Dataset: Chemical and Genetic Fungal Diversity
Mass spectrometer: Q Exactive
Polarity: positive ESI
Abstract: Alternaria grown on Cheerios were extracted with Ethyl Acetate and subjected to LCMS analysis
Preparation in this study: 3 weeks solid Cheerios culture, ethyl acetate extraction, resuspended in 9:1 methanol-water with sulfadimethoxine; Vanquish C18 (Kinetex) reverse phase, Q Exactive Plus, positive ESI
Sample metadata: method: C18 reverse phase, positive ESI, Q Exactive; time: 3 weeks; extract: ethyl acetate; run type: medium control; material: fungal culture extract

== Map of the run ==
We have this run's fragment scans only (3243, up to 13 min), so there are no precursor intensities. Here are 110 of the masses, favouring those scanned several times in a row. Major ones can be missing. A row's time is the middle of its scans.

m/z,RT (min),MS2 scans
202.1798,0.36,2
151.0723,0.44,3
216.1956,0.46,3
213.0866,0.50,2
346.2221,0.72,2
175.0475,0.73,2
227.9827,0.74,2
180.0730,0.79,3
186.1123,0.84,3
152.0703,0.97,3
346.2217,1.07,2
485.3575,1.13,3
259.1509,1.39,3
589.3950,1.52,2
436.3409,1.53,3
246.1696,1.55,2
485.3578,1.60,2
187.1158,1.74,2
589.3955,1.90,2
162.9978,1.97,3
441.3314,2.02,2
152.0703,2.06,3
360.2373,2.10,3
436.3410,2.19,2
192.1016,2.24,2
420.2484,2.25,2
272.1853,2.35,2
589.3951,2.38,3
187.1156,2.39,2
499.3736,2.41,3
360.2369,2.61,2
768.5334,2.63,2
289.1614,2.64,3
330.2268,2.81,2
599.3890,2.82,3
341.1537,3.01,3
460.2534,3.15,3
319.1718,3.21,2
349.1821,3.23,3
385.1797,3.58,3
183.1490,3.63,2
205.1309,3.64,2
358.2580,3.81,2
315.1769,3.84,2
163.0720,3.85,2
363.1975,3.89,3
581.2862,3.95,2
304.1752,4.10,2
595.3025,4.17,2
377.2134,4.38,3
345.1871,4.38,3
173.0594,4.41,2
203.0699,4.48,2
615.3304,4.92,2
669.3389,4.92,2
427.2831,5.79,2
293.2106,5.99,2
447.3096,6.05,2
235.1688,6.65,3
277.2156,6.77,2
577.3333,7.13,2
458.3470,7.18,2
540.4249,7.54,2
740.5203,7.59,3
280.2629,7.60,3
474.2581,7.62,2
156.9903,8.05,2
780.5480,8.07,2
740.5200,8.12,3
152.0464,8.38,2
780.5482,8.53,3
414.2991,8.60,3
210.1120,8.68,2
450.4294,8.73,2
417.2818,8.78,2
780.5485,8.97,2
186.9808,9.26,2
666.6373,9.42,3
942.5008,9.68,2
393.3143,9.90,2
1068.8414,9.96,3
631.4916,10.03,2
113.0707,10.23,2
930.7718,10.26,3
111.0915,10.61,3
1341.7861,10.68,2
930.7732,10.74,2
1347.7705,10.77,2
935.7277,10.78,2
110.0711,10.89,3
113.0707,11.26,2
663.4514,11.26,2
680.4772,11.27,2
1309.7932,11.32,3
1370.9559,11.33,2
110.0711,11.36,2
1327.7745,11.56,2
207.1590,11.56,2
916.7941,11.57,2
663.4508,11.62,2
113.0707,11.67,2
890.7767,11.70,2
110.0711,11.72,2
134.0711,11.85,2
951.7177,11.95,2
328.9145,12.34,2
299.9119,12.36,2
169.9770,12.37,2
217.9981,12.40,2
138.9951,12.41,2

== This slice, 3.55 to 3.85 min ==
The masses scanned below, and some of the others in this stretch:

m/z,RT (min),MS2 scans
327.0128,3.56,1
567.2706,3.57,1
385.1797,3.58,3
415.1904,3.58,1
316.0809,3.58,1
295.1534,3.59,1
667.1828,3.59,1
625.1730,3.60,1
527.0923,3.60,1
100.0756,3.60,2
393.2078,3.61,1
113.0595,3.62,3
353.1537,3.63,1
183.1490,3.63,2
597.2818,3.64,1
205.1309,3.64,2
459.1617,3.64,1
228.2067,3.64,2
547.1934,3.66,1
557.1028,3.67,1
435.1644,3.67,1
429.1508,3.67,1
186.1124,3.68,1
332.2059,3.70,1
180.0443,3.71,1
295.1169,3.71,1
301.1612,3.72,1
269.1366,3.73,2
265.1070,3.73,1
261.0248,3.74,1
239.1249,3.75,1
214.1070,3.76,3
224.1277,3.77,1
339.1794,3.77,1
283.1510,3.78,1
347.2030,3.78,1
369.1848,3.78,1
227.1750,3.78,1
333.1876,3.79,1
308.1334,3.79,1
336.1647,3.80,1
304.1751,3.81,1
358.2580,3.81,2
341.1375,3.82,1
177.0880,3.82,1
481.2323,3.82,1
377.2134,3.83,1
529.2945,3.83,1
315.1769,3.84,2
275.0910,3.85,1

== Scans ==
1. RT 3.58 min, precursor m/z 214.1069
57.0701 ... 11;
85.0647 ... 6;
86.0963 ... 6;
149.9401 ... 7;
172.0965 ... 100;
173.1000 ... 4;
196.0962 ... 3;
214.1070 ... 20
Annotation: Likely formula C10H15NO4 ([M+H]+, ion C10H16NO4+). Confidence 0.71.
Peak formulas, by exact mass: 57.0701 C4H9+ (loss of C6H7NO4); 85.0647 C5H9O+ (loss of C5H7NO3); 86.0963 C5H12N+ (loss of C5H4O4); 172.0965 C8H14NO3+ (loss of C2H2O); 214.1070 C10H16NO4+ (precursor)

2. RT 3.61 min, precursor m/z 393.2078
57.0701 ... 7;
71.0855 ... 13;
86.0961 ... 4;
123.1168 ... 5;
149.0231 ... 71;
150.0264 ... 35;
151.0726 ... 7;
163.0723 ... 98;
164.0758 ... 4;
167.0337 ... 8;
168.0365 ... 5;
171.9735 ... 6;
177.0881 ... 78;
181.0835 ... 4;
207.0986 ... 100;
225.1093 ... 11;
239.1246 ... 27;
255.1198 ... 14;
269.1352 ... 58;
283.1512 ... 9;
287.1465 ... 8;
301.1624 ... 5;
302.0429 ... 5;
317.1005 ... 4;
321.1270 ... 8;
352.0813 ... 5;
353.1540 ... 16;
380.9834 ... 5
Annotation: Tentatively COCOCN(CO)c1nc(N(CO)COC)nc(N(COC)COC)n1 or a related isomer (C14H28N6O7, [M+H]+). Confidence 0.51.
Possible structures for C14H28N6O7 [M+H]+ (probability): COCOCN(CO)c1nc(N(CO)COC)nc(N(COC)COC)n1 (33%); other (67%)
Peak formulas, by exact mass: 57.0701 C4H9+; 71.0855 C5H11+; 86.0961 C5H12N+; 123.1168 C9H15+; 149.0231 C8H5O3+; 163.0723 C6H7N6+; 167.0337 C8H7O4+; 177.0881 C7H9N6+; 181.0835 C6H9N6O+; 207.0986 C8H11N6O+; 283.1512 C11H19N6O3+; 287.1465 C10H19N6O4+ (loss of C4H10O3)

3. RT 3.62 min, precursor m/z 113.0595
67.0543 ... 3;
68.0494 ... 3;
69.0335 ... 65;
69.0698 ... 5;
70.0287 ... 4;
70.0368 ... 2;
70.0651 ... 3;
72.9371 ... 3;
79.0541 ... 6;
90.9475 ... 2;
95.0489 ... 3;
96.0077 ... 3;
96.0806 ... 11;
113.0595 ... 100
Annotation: [M+H-H2O]+ of C6H10O3; best candidate, uncertain: (Hydroxyethyl)methacrylate, C=C(C)C(=O)OCCO. Confidence 0.67.
Possible structures for C6H10O3 [M+H-H2O]+ (probability): (Hydroxyethyl)methacrylate, C=C(C)C(=O)OCCO (67%); other (33%)
Peak formulas, by exact mass: 67.0543 C5H7+ (loss of CH2O2); 69.0335 C4H5O+ (loss of C2H4O); 69.0698 C5H9+ (loss of CO2); 95.0489 C6H7O+ (loss of H2O); 113.0595 C6H9O2+ (precursor)

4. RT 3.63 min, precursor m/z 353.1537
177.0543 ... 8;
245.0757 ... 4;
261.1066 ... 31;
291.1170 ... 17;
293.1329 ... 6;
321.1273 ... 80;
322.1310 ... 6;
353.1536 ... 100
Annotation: Ion formula probably C12H22N6NaO5+. Another ion of the same compound would help confirm this. Confidence 0.74.
Peak formulas, by exact mass: 261.1066 C9H14N6NaO2+ (loss of C3H8O3); 291.1170 C10H16N6NaO3+ (loss of C2H6O2); 293.1329 C10H18N6NaO3+ (loss of C2H4O2); 321.1273 C11H18N6NaO4+ (loss of CH4O); 353.1536 C12H22N6NaO5+ (precursor)

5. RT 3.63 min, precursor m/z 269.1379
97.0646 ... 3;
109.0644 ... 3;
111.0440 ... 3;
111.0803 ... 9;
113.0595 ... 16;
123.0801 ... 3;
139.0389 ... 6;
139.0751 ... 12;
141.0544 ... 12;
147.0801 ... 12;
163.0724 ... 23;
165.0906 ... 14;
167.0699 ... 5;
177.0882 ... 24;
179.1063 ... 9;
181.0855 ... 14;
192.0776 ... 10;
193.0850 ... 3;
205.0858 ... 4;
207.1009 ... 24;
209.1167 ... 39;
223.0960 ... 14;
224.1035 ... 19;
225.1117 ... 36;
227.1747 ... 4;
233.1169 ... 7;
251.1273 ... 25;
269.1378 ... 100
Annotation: The ion is C14H21O5+. Confidence 1.00.
Peak formulas, by exact mass: 97.0646 C6H9O+ (loss of C8H12O4); 109.0644 C7H9O+ (loss of C7H12O4); 111.0440 C6H7O2+ (loss of C8H14O3); 111.0803 C7H11O+ (loss of C7H10O4); 113.0595 C6H9O2+ (loss of C8H12O3); 123.0801 C8H11O+ (loss of C6H10O4); 139.0389 C7H7O3+ (loss of C7H14O2); 139.0751 C8H11O2+ (loss of C6H10O3); 141.0544 C7H9O3+ (loss of C7H12O2); 147.0801 C10H11O+ (loss of C4H10O4); 165.0906 C10H13O2+ (loss of C4H8O3); 167.0699 C9H11O3+ (loss of C5H10O2); 179.1063 C11H15O2+ (loss of C3H6O3); 181.0855 C10H13O3+ (loss of C4H8O2); 192.0776 C11H12O3+•; 193.0850 C11H13O3+ (loss of C3H8O2); 205.0858 C12H13O3+; 207.1009 C12H15O3+ (loss of C2H6O2); 209.1167 C12H17O3+ (loss of C2H4O2); 223.0960 C12H15O4+ (loss of C2H6O); 224.1035 C12H16O4+•; 225.1117 C12H17O4+ (loss of C2H4O); 233.1169 C14H17O3+ (loss of 2 H2O); 251.1273 C14H19O4+ (loss of H2O); 269.1378 C14H21O5+ (precursor)

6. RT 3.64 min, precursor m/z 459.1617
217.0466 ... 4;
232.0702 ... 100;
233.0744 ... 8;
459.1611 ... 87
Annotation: Likely formula C22H28O9 ([M+Na]+, ion C22H28NaO9+). Confidence 0.96.
Possible structures for C22H28O9 [M+Na]+ (probability): COc1cc(C(O)C(CO)Oc2c(OC)cc(C=CCO)cc2OC)cc(OC)c1O (49%); other (51%)
Peak formulas, by exact mass: 217.0466 C10H10NaO4+; 232.0702 C11H13NaO4+•; 459.1611 C22H28NaO9+ (precursor)

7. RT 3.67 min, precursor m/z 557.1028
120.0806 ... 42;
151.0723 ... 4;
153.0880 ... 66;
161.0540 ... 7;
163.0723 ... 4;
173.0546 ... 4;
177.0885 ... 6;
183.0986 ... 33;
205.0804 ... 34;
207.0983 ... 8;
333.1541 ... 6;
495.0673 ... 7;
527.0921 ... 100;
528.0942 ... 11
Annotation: Mass differences fit CH2O to 527.0921. Small ions: 120.0806 C8H10N+. Often a marker: 120.0806 (phenylalanine immonium); isomers are possible.

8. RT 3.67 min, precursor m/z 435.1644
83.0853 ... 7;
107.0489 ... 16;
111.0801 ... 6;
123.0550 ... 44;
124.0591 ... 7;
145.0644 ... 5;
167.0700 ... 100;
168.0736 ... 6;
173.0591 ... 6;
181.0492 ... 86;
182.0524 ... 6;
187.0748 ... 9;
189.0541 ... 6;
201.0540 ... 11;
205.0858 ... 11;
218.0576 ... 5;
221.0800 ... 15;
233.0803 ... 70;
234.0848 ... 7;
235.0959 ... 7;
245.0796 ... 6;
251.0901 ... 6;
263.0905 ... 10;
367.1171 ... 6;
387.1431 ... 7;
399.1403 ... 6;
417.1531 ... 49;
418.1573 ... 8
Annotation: Likely formula C22H26O9 ([M+H]+, ion C22H27O9+). Confidence 0.98. Class: Furanoid lignans.
Possible structures for C22H26O9 [M+H]+ (probability): Ciwujiatone, COc1cc(C(=O)C2COC(c3cc(OC)c(O)c(OC)c3)C2CO)cc(OC)c1O (45%); COc1cc(C2OCC3C2COC3(O)c2cc(OC)c(O)c(OC)c2)cc(OC)c1O (in silico) (3%); other (52%)
Peak formulas, by exact mass: 83.0853 C6H11+; 107.0489 C7H7O+; 111.0801 C7H11O+; 145.0644 C10H9O+; 167.0700 C9H11O3+; 173.0591 C11H9O2+; 181.0492 C9H9O4+; 187.0748 C12H11O2+; 189.0541 C11H9O3+; 201.0540 C12H9O3+; 205.0858 C12H13O3+; 221.0800 C12H13O4+; 233.0803 C13H13O4+; 235.0959 C13H15O4+; 245.0796 C14H13O4+ (loss of C8H14O5); 251.0901 C13H15O5+ (loss of C9H12O4); 263.0905 C14H15O5+ (loss of C8H12O4); 367.1171 C21H19O6+; 387.1431 C21H23O7+ (loss of CH4O2); 417.1531 C22H25O8+ (loss of H2O)

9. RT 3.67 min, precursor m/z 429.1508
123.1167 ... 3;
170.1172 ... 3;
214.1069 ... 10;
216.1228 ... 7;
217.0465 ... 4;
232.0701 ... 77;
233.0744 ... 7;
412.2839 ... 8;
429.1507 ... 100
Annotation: Likely formula C21H26O8 ([M+Na]+, ion C21H26NaO8+). A better scan would help confirm this. Confidence 0.92.
Peak formulas, by exact mass: 217.0465 C10H10NaO4+; 232.0701 C11H13NaO4+•; 429.1507 C21H26NaO8+ (precursor)

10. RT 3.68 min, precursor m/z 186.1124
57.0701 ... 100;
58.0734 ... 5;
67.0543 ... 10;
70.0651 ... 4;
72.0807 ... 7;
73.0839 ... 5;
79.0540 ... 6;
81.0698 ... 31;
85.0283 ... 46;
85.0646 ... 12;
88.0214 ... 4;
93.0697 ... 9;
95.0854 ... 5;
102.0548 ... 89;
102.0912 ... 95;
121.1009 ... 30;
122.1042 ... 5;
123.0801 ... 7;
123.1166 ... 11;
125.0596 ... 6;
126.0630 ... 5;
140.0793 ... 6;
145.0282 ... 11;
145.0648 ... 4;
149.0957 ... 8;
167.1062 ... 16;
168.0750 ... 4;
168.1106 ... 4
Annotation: Likely formula C9H15NO3 ([M+H]+, ion C9H16NO3+). Confidence 0.83.
Possible structures for C9H15NO3 [M+H]+ (probability): CC(=O)CC(=O)NC(=O)CC(C)C (in silico) (7%); 2-methyl-N-(3-oxobutanoyl)butanamide, CCC(C)C(=O)NC(=O)CC(C)=O (6%); N-(3-oxobutanoyl)pentanamide, CCCCC(=O)NC(=O)CC(C)=O (4%); other (83%)
Peak formulas, by exact mass: 57.0701 C4H9+ (loss of C5H7NO3); 67.0543 C5H7+ (loss of C4H9NO3); 70.0651 C4H8N+ (loss of C5H8O3); 72.0807 C4H10N+ (loss of C5H6O3); 79.0540 C6H7+ (loss of C3H9NO3); 81.0698 C6H9+ (loss of C3H7NO3); 85.0283 C4H5O2+ (loss of C5H11NO); 85.0646 C5H9O+ (loss of C4H7NO2); 93.0697 C7H9+ (loss of C2H7NO3); 95.0854 C7H11+ (loss of C2H5NO3); 102.0548 C4H8NO2+ (loss of C5H8O); 102.0912 C5H12NO+ (loss of C4H4O2); 123.0801 C8H11O+ (loss of CH5NO2); 125.0596 C7H9O2+ (loss of C2H7NO)

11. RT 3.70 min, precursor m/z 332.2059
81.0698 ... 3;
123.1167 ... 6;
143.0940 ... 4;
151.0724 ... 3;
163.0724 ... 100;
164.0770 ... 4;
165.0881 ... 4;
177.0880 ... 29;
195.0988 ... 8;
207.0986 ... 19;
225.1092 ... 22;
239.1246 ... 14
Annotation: Ion formula probably C16H30NO6+. Another ion of the same compound would help confirm this. Some main peaks are unassigned, so the spectrum may be mixed.

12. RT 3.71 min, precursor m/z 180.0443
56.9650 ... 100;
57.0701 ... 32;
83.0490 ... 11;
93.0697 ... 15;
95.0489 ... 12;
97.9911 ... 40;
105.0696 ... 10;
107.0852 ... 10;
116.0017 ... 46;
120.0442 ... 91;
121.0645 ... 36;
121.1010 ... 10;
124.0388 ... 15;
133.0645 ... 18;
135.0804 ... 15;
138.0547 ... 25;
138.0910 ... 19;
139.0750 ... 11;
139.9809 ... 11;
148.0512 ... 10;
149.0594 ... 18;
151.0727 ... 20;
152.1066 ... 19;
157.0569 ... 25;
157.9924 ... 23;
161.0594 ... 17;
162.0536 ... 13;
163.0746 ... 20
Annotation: Small ions: 105.0696 C8H9+, 57.0701 C4H9+.

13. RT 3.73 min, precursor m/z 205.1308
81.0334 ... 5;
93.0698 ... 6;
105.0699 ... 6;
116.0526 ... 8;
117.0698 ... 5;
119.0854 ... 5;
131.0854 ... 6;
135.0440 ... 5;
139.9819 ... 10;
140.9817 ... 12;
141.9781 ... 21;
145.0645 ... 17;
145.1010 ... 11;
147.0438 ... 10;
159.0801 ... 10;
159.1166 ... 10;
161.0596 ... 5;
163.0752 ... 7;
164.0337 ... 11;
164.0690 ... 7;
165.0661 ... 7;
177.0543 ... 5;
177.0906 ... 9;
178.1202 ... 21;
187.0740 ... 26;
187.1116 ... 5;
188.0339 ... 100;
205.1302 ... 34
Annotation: Ion formula probably C10H18N2NaO+. A better scan would help confirm this. Some main peaks are unassigned, so the spectrum may be mixed.

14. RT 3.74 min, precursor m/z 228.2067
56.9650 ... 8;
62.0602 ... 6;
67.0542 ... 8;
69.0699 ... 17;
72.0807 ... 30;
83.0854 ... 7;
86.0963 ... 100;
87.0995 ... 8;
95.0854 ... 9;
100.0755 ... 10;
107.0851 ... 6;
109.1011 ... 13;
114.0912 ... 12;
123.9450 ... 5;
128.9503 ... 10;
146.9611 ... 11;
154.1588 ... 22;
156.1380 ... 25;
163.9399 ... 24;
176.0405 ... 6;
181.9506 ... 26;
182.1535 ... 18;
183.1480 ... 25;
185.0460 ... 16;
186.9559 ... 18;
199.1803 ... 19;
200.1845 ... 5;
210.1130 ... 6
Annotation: The ion is C12H26N3O+. A better scan would help confirm this. Confidence 0.93.
Peak formulas, by exact mass: 62.0602 C2H8NO+ (loss of C10H18N2); 67.0542 C5H7+ (loss of C7H19N3O); 69.0699 C5H9+ (loss of C7H17N3O); 72.0807 C4H10N+ (loss of C8H16N2O); 83.0854 C6H11+ (loss of C6H15N3O); 86.0963 C5H12N+ (loss of C7H14N2O); 95.0854 C7H11+ (loss of C5H15N3O); 100.0755 C5H10NO+ (loss of C7H16N2); 107.0851 C8H11+; 109.1011 C8H13+ (loss of C4H13N3O); 114.0912 C6H12NO+ (loss of C6H14N2); 154.1588 C10H20N+ (loss of C2H6N2O); 156.1380 C9H18NO+ (loss of C3H8N2); 182.1535 C11H20NO+ (loss of CH6N2); 183.1480 C10H19N2O+ (loss of C2H7N); 199.1803 C11H23N2O+ (loss of CH3N)

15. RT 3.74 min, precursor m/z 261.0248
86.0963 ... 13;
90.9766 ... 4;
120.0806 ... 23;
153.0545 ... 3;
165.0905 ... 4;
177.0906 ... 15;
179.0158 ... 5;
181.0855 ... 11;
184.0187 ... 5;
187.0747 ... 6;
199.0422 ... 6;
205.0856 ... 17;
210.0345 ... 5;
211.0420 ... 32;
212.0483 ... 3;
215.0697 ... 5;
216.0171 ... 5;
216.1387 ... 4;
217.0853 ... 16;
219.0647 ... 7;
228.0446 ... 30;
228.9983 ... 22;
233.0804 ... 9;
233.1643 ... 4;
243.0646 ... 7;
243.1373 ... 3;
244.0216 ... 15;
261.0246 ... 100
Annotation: Probably not a sample metabolite as such: calcium adduct ion, CaC12H13O2S+. Confidence 0.57.

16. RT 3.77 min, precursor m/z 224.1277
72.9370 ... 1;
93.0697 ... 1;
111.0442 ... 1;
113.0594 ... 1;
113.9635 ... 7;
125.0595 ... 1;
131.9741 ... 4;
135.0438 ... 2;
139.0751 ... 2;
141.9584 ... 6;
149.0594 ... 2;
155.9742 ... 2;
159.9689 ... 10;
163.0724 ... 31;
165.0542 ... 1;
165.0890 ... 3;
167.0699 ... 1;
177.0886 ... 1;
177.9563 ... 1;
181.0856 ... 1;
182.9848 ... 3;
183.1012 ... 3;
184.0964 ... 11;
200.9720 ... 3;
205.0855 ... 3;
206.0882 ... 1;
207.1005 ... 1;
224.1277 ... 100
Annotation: Ion formula probably C12H18NO3+.

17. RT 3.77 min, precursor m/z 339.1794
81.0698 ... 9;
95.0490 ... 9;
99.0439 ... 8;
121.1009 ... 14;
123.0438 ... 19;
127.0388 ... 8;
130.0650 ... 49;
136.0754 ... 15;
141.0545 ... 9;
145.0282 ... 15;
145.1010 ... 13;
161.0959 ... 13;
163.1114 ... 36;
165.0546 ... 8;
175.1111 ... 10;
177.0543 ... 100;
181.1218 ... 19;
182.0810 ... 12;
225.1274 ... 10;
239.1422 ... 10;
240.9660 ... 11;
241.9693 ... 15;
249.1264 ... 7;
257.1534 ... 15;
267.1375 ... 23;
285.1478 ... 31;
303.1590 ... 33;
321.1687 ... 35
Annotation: Ion formula probably C18H27O6+. Confidence 0.76.
Peak formulas, by exact mass: 81.0698 C6H9+; 95.0490 C6H7O+; 99.0439 C5H7O2+; 121.1009 C9H13+; 123.0438 C7H7O2+; 127.0388 C6H7O3+; 141.0545 C7H9O3+ (loss of C11H18O3); 145.0282 C9H5O2+; 145.1010 C11H13+ (loss of C7H14O6); 161.0959 C11H13O+ (loss of C7H14O5); 163.1114 C11H15O+ (loss of C7H12O5); 165.0546 C9H9O3+ (loss of C9H18O3); 175.1111 C12H15O+ (loss of C6H12O5); 177.0543 C10H9O3+ (loss of C8H18O3); 181.1218 C11H17O2+ (loss of C7H10O4); 225.1274 C16H17O+; 239.1422 C17H19O+; 249.1264 C18H17O+; 257.1534 C17H21O2+; 267.1375 C18H19O2+; 285.1478 C18H21O3+ (loss of 3 H2O); 303.1590 C18H23O4+ (loss of 2 H2O); 321.1687 C18H25O5+ (loss of H2O)

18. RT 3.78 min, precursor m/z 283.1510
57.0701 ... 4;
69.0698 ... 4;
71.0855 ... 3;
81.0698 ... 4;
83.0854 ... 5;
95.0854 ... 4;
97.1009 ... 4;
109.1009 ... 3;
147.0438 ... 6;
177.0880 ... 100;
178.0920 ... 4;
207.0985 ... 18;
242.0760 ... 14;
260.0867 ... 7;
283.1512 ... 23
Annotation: Ion formula probably C13H24NaO5+. May be an in-source fragment. Confidence 0.69.
Peak formulas, by exact mass: 57.0701 C4H9+; 81.0698 C6H9+; 83.0854 C6H11+; 177.0880 C9H14NaO2+ (loss of C4H10O3); 207.0985 C10H16NaO3+ (loss of C3H8O2); 283.1512 C13H24NaO5+ (precursor)

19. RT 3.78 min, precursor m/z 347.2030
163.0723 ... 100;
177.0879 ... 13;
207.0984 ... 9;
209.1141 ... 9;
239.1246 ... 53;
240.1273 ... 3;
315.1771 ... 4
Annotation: [M+H]+ of C13H26N6O5; best candidate, uncertain: COCNc1nc(N(COC)COC)nc(N(COC)COC)n1. Confidence 0.69.
Possible structures for C13H26N6O5 [M+H]+ (probability): COCNc1nc(N(COC)COC)nc(N(COC)COC)n1 (69%); other (31%)
Peak formulas, by exact mass: 163.0723 C6H7N6+; 177.0879 C7H9N6+

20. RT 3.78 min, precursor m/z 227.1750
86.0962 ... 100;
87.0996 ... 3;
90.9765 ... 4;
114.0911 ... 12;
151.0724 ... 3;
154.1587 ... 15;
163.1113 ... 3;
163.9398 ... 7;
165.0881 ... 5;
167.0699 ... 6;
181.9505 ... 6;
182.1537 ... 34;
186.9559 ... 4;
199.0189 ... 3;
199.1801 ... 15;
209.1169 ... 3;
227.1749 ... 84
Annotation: Likely formula C12H22N2O2 ([M+H]+, ion C12H23N2O2+). Confidence 0.95.
Possible structures for C12H22N2O2 [M+H]+ (probability): Cyclo(L-leucyl-leucyl), CC(C)CC1NC(=O)C(CC(C)C)NC1=O (51%); Cyclo-(Leu-Ile), CCC(C)C1N=C(O)C(CC(C)C)N=C1O (4%); other (45%)
Peak formulas, by exact mass: 86.0962 C5H12N+ (loss of C7H11NO2); 114.0911 C6H12NO+ (loss of C6H11NO); 154.1587 C10H20N+ (loss of C2H3NO2); 182.1537 C11H20NO+ (loss of CH3NO); 199.1801 C11H23N2O+ (loss of CO); 227.1749 C12H23N2O2+ (precursor)

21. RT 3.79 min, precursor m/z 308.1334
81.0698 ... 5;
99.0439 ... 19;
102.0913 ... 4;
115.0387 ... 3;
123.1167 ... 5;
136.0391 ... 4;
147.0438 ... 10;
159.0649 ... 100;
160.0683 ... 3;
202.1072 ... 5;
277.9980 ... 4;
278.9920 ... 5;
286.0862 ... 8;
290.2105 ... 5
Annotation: Likely formula C12H18O8 ([M+NH4]+, ion C12H22NO8+). Confidence 0.77.
Peak formulas, by exact mass: 81.0698 C6H9+; 99.0439 C5H7O2+; 123.1167 C9H15+ (loss of C3H7NO8); 147.0438 C9H7O2+; 159.0649 C7H11O4+ (loss of C5H11NO4); 202.1072 C9H16NO4+ (loss of C3H6O4)

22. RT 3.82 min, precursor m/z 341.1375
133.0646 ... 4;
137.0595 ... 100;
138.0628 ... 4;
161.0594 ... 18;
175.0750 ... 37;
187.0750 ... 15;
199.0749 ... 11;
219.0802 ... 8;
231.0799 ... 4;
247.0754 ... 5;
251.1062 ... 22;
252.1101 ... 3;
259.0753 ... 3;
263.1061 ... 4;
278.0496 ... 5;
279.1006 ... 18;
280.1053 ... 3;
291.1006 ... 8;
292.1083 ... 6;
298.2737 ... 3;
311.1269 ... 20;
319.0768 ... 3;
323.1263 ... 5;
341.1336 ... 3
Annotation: The ion is C20H21O5+. Confidence 1.00.
Peak formulas, by exact mass: 137.0595 C8H9O2+; 161.0594 C10H9O2+ (loss of C10H12O3); 175.0750 C11H11O2+ (loss of C9H10O3); 187.0750 C12H11O2+ (loss of C8H10O3); 199.0749 C13H11O2+ (loss of C7H10O3); 219.0802 C16H11O+ (loss of C4H10O4); 247.0754 C17H11O2+; 251.1062 C17H15O2+ (loss of C3H6O3); 263.1061 C18H15O2+ (loss of C2H6O3); 279.1006 C18H15O3+ (loss of C2H6O2); 291.1006 C19H15O3+; 311.1269 C19H19O4+ (loss of CH2O); 323.1263 C20H19O4+ (loss of H2O)

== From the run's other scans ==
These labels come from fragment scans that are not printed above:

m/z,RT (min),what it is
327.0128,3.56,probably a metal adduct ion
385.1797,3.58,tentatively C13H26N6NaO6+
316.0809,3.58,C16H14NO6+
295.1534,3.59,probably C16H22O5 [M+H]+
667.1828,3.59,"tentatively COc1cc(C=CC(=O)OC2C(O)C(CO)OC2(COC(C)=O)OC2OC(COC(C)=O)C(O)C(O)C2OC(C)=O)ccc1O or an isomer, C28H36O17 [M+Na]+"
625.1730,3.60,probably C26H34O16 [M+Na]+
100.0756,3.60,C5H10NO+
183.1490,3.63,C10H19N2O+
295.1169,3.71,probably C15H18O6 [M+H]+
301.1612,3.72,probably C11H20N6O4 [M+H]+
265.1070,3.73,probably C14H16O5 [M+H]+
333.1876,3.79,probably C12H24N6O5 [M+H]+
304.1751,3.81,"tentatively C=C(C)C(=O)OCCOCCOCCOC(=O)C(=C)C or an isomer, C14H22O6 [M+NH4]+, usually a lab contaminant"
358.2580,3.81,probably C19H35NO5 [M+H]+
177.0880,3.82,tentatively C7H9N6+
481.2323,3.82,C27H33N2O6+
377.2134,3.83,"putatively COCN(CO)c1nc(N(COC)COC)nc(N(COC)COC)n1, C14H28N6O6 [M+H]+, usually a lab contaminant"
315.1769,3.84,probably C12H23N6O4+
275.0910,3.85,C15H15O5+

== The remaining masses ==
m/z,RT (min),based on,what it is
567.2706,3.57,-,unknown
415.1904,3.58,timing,"probably [M+Na]+ of the molecule that gives 393.2078 (tentatively COCOCN(CO)c1nc(N(CO)COC)nc(N(COC)COC)n1 or an isomer), usually a lab contaminant"
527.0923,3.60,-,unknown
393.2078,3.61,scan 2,"tentatively COCOCN(CO)c1nc(N(CO)COC)nc(N(COC)COC)n1 or an isomer, C14H28N6O7 [M+H]+, usually a lab contaminant"
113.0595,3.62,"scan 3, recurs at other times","tentatively (Hydroxyethyl)methacrylate, C6H10O3 [M+H-H2O]+, usually a lab contaminant (perhaps background, or a peak's tail)"
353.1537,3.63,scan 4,tentatively C12H22N6NaO5+
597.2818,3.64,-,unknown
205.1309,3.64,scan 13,tentatively C10H18N2NaO+ (the spectrum may be mixed)
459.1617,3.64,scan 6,probably C22H28O9 [M+Na]+
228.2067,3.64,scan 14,probably C12H26N3O+
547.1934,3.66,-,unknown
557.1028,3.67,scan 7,unknown
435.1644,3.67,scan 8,probably C22H26O9 [M+H]+
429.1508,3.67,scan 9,probably C21H26O8 [M+Na]+
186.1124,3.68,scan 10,probably C9H15NO3 [M+H]+
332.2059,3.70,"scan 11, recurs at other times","tentatively C16H30NO6+ (the spectrum may be mixed) (perhaps background, or a peak's tail)"
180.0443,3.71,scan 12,unknown
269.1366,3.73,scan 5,C14H21O5+
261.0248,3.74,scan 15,probably a calcium adduct ion
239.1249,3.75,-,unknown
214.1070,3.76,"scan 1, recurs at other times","probably C10H15NO4 [M+H]+ (perhaps background, or a peak's tail)"
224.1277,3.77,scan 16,tentatively C12H18NO3+
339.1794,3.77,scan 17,tentatively C18H27O6+
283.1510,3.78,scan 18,tentatively C13H24NaO5+
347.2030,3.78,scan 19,"tentatively COCNc1nc(N(COC)COC)nc(N(COC)COC)n1, C13H26N6O5 [M+H]+, usually a lab contaminant"
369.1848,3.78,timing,"probably [M+Na]+ of the molecule that gives 347.2030 (tentatively COCNc1nc(N(COC)COC)nc(N(COC)COC)n1), usually a lab contaminant"
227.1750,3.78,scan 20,probably C12H22N2O2 [M+H]+
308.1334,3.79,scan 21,probably C12H18O8 [M+NH4]+
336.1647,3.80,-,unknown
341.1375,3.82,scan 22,C20H21O5+
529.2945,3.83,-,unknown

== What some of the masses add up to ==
- At 3.61 min, 2 masses probably come from one molecule, tentatively COCOCN(CO)c1nc(N(CO)COC)nc(N(COC)COC)n1 or an isomer (C14H28N6O7), usually a lab contaminant: 393.2078 [M+H]+ and 415.1904 [M+Na]+.
- At 3.78 min, 2 masses probably come from one molecule, tentatively COCNc1nc(N(COC)COC)nc(N(COC)COC)n1 (C13H26N6O5), usually a lab contaminant: 347.2030 [M+H]+ and 369.1848 [M+Na]+.